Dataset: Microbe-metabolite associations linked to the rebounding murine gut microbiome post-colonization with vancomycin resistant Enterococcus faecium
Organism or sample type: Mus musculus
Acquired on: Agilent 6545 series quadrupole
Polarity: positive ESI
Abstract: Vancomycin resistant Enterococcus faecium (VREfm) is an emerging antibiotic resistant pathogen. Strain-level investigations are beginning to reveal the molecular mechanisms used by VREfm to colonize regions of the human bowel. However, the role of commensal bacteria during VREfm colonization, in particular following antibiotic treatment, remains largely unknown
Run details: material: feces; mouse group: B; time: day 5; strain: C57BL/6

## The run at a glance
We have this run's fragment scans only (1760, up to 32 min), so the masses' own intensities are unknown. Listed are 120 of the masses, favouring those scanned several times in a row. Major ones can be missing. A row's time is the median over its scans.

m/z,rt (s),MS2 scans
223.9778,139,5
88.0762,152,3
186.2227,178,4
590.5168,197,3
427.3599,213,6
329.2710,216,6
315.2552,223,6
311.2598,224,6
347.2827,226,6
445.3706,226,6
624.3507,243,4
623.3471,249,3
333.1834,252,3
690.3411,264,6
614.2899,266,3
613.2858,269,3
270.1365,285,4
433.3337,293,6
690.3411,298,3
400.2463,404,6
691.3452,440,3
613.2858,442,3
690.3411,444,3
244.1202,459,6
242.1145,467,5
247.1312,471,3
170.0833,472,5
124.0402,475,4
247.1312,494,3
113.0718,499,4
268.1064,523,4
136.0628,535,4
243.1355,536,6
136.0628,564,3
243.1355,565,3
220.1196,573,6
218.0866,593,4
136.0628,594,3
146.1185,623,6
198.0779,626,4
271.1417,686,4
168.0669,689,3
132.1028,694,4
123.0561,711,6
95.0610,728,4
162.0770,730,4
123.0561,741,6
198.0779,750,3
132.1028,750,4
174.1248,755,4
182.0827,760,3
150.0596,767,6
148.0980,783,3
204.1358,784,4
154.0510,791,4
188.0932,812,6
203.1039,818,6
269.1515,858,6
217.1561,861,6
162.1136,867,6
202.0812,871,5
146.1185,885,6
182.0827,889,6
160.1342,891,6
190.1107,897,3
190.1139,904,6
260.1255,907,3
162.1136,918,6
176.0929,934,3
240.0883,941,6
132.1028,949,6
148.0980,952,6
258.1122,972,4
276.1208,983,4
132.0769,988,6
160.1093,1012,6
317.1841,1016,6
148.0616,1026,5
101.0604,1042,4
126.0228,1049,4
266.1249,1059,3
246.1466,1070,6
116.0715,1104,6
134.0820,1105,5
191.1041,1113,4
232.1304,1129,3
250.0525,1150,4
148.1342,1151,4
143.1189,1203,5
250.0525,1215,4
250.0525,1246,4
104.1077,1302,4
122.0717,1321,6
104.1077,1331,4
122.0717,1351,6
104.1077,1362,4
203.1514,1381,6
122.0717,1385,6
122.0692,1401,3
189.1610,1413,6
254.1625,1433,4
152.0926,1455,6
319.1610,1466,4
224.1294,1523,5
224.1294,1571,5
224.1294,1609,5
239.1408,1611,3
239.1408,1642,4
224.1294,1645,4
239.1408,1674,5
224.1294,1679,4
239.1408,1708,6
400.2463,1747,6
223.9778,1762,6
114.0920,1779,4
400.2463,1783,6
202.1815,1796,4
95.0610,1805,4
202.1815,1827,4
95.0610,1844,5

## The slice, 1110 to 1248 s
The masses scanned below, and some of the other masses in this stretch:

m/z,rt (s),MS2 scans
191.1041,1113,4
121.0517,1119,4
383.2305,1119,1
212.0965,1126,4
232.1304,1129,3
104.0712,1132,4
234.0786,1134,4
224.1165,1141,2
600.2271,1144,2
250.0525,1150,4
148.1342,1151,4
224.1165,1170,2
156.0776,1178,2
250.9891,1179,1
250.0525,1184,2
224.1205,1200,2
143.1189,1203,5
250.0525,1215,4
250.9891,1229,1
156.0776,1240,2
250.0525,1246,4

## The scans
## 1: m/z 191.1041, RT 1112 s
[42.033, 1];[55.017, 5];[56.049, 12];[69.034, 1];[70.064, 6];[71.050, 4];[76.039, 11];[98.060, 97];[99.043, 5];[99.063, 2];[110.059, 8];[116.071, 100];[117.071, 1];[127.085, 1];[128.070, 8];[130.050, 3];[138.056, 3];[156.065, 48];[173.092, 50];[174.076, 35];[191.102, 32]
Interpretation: Fragments: 173.092 C7H13N2O3+, 116.071 C5H10NO2+, 98.060 C5H8NO+. Likely formula C7H14N2O4 ([M+H]+, ion C7H15N2O4+). Class: Carboxylic acids and derivatives.
Possible structures for C7H14N2O4 [M+H]+ (probability):
- NCC(O)CCC(=O)NCC(=O)O (in silico): 0.11
- not listed: 0.89

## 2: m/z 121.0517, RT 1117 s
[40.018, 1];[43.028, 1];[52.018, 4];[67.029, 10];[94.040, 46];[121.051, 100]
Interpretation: Fragments: 94.040 C4H4N3+, 67.029 C3H3N2+. Likely Purine, c1ncc2nc[nH]c2n1 (C5H4N4, [M+H]+).
Possible structures for C5H4N4 [M+H]+ (probability):
- Purine, c1ncc2nc[nH]c2n1: 0.86
- not listed: 0.14

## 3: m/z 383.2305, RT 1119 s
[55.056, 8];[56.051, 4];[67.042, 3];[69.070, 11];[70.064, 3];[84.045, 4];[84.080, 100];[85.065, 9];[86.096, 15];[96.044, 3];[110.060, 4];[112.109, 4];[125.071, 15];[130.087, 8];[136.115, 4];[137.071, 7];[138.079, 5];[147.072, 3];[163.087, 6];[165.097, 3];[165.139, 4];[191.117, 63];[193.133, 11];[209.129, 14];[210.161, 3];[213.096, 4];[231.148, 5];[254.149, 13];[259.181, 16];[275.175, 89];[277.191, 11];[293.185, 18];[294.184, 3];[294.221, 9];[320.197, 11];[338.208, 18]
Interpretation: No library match. Formula: undetermined. Fragments with one fitting formula: 125.071 C6H9N2O+, 86.096 C5H12N+, 85.065 C5H9O+, 84.080 C5H10N+, 69.070 C5H9+. Possible markers: 86.096 (leucine or isoleucine immonium), 84.080 (lysine or pipecolate immonium).

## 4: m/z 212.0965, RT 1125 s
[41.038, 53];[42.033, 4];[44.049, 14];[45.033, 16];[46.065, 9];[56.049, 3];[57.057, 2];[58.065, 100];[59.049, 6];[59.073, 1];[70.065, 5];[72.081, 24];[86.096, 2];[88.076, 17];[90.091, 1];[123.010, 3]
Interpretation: Assigned ions: 58.065 C3H8N+, 41.038 C3H5+. Likely C[N+](C)(CCO)CCCS(=O)(=O)[O-] (C7H18NO4S, [M]+). Class: Organic sulfonic acids and derivatives.
Possible structures for C7H17NO4S [M]+ (probability):
- C[N+](C)(CCO)CCCS(=O)(=O)[O-]: 0.81
- not listed: 0.19

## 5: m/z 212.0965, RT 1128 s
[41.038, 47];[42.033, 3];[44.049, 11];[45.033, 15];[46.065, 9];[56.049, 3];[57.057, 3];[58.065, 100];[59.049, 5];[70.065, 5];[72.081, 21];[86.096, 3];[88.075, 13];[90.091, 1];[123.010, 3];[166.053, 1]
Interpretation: Assigned ions: 72.081 C4H10N+, 58.065 C3H8N+, 41.038 C3H5+. Likely C[N+](C)(CCO)CCCS(=O)(=O)[O-] (C7H18NO4S, [M]+).
Possible structures for C7H17NO4S [M]+ (probability):
- C[N+](C)(CCO)CCCS(=O)(=O)[O-]: 0.81
- not listed: 0.19

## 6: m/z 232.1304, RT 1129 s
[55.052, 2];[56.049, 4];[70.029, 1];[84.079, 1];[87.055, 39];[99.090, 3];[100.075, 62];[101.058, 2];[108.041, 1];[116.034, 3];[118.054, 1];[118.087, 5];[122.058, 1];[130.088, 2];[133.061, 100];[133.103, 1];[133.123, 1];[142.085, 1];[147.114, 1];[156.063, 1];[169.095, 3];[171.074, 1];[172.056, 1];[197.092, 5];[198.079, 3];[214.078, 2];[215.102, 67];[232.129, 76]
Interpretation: Fragments: 215.102 C9H15N2O4+, 133.061 C4H9N2O3+, 100.075 C5H10NO+, 87.055 C3H7N2O+. [M+H]+ of C9H17N3O4; best candidate, uncertain: 4-amino-2-(5-aminopentanoylamino)-4-oxobutanoic acid, NCCCCC(=O)NC(CC(N)=O)C(=O)O. Class: Carboxylic acids and derivatives.
Possible structures for C9H17N3O4 [M+H]+ (probability):
- 4-amino-2-(5-aminopentanoylamino)-4-oxobutanoic acid, NCCCCC(=O)NC(CC(N)=O)C(=O)O: 0.55
- 4-amino-2-(4-aminopentanoylamino)-4-oxobutanoic acid, CC(N)CCC(=O)NC(CC(N)=O)C(=O)O: 0.07
- not listed: 0.38

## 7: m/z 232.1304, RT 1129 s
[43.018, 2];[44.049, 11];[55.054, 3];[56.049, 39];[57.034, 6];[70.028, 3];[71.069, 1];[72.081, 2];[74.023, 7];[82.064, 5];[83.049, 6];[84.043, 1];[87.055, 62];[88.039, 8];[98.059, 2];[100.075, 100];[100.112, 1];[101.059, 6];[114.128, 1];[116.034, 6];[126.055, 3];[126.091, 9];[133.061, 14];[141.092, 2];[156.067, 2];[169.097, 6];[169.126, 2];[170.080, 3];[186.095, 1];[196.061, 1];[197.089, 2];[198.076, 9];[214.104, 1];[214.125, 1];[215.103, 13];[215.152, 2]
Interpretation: Assigned product ions: 100.075 C5H10NO+, 87.055 C3H7N2O+, 56.049 C3H6N+. [M+H]+ of C9H17N3O4; best candidate, uncertain: 4-amino-2-(5-aminopentanoylamino)-4-oxobutanoic acid, NCCCCC(=O)NC(CC(N)=O)C(=O)O. Class: Carboxylic acids and derivatives.
Possible structures for C9H17N3O4 [M+H]+ (probability):
- 4-amino-2-(5-aminopentanoylamino)-4-oxobutanoic acid, NCCCCC(=O)NC(CC(N)=O)C(=O)O: 0.68
- not listed: 0.32

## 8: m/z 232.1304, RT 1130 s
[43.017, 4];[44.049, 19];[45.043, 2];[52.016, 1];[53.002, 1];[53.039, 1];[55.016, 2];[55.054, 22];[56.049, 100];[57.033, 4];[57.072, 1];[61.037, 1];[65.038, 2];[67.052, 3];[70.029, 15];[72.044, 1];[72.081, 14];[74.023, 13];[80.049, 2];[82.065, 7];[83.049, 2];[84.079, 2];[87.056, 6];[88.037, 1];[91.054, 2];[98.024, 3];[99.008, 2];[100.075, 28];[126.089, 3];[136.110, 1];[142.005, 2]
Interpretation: Peaks explained: 100.075 C5H10NO+, 56.049 C3H6N+. [M+H]+ of C9H17N3O4; best candidate, uncertain: 4-amino-2-(5-aminopentanoylamino)-4-oxobutanoic acid, NCCCCC(=O)NC(CC(N)=O)C(=O)O. Class: Carboxylic acids and derivatives.
Possible structures for C9H17N3O4 [M+H]+ (probability):
- 4-amino-2-(5-aminopentanoylamino)-4-oxobutanoic acid, NCCCCC(=O)NC(CC(N)=O)C(=O)O: 0.67
- not listed: 0.33

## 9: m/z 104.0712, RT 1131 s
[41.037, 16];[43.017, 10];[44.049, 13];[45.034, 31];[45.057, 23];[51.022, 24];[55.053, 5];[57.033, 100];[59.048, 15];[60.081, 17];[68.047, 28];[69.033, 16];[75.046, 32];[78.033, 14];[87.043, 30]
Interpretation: Fragment formulas: 87.043 C4H7O2+, 57.033 C3H5O+, 45.034 C2H5O+. Likely formula C4H9NO2 ([M+H]+, ion C4H10NO2+).

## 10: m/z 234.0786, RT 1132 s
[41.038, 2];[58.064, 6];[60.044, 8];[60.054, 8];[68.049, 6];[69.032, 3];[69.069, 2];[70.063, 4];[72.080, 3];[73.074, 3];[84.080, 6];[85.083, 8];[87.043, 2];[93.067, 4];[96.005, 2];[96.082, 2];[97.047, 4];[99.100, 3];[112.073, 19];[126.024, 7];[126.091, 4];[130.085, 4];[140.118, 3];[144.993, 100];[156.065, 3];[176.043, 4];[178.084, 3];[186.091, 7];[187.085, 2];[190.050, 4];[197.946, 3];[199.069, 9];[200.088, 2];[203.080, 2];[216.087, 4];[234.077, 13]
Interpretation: Ion formula probably C7H17NNaO4S+. Class: Organic sulfonic acids and derivatives.
Possible structures for C7H17NO4S [M+Na]+ (probability):
- C[N+](C)(CCO)CCCS(=O)(=O)[O-]: 0.34
- not listed: 0.66

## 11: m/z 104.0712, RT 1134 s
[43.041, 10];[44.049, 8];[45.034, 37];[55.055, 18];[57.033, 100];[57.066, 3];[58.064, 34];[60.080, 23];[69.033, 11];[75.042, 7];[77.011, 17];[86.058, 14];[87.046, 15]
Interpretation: Assigned product ions: 69.033 C4H5O+, 58.064 C3H8N+, 57.033 C3H5O+, 45.034 C2H5O+, 44.049 C2H6N+. [M+H]+ of C4H9NO2; probably 3-aminoisobutanoic acid, CC(CN)C(=O)O or a near isomer.
Possible structures for C4H9NO2 [M+H]+ (probability):
- 3-aminoisobutanoic acid, CC(CN)C(=O)O: 0.42
- not listed: 0.58

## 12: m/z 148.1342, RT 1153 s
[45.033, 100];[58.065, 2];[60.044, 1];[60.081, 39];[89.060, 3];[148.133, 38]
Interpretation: Peaks explained: 60.081 C3H10N+, 45.033 C2H5O+. Likely formula C7H18NO2 ([M]+, ion C7H18NO2+). Class: Organonitrogen compounds.
Possible structures for C7H18NO2 [M]+ (probability):
- 2-(2-hydroxyethoxy)ethyl-trimethylazanium, C[N+](C)(C)CCOCCO: 0.14
- 2-(methoxymethoxy)ethyl-trimethylazanium, COCOCC[N+](C)(C)C: 0.10
- not listed: 0.76

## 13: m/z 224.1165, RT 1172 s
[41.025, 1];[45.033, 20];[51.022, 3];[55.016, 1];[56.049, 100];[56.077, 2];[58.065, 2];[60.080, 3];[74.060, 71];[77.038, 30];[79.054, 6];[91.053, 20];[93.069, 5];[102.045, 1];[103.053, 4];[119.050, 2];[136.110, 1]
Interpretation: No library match. Formula: undetermined. Fragments with one fitting formula: 79.054 C6H7+, 77.038 C6H5+, 74.060 C3H8NO+, 56.049 C3H6N+, 45.033 C2H5O+.

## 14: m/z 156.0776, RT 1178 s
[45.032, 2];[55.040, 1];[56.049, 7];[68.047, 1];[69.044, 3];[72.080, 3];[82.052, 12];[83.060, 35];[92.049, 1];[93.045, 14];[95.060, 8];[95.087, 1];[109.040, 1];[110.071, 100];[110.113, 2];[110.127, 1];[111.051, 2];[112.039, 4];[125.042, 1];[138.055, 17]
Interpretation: Peaks explained: 110.071 C5H8N3+, 83.060 C4H7N2+. [M+H]+ of histidine (C6H9N3O2); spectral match. c1[nH]cnc1CC(N)C(=O)O

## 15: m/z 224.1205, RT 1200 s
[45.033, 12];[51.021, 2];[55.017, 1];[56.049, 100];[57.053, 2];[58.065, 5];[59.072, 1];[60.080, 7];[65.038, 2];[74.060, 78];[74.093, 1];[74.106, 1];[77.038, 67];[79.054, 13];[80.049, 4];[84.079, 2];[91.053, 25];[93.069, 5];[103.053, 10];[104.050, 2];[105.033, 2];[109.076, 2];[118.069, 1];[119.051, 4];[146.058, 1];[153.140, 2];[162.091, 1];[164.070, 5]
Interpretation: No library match. Formula: undetermined. Fragments with one fitting formula: 93.069 C7H9+, 79.054 C6H7+, 77.038 C6H5+, 60.080 C3H10N+, 56.049 C3H6N+.

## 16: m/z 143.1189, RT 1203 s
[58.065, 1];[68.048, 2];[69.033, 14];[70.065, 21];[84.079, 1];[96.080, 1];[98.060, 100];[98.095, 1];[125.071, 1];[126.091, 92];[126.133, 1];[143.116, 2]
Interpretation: Ion formula C7H15N2O+; adduct and structure open. Class: Pyrrolidines.

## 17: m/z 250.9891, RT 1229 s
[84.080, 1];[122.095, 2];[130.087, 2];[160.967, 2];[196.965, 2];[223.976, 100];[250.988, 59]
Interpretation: Likely inorganic or metal-containing ion. This scan alone may not settle the call.

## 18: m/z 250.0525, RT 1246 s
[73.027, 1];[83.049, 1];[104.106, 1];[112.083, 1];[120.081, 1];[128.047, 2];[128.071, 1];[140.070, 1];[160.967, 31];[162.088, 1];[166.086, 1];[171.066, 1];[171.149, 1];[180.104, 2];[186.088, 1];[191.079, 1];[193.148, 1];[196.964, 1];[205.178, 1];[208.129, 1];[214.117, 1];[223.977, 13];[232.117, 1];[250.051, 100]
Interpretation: Ion formula C7H17KNO4S+; adduct and structure open. This ion alone may not settle the call.

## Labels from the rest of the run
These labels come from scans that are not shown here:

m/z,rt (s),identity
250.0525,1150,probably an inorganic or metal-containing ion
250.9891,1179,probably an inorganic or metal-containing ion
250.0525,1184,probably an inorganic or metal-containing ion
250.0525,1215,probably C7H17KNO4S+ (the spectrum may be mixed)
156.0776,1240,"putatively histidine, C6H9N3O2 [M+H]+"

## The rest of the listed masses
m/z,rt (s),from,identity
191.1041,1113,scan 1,probably C7H14N2O4 [M+H]+
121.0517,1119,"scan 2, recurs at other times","likely Purine, C5H4N4 [M+H]+ (perhaps background, or a peak's tail)"
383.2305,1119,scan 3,unlabelled
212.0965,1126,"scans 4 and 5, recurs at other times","likely C[N+](C)(CCO)CCCS(=O)(=O)[O-], C7H18NO4S [M]+, usually a lab contaminant (perhaps background, or a peak's tail)"
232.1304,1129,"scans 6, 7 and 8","tentatively 4-amino-2-(5-aminopentanoylamino)-4-oxobutanoic acid, C9H17N3O4 [M+H]+"
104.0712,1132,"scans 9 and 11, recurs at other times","likely 3-aminoisobutanoic acid or an isomer, C4H9NO2 [M+H]+ (perhaps background, or a peak's tail)"
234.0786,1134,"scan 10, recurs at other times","tentatively C7H17NNaO4S+ (perhaps background, or a peak's tail)"
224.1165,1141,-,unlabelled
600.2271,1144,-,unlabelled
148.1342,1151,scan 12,probably C7H18NO2 [M]+
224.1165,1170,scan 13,unlabelled
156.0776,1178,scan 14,"putatively histidine, C6H9N3O2 [M+H]+"
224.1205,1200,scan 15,unlabelled
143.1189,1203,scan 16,C7H15N2O+
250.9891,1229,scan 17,probably an inorganic or metal-containing ion
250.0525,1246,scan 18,probably C7H17KNO4S+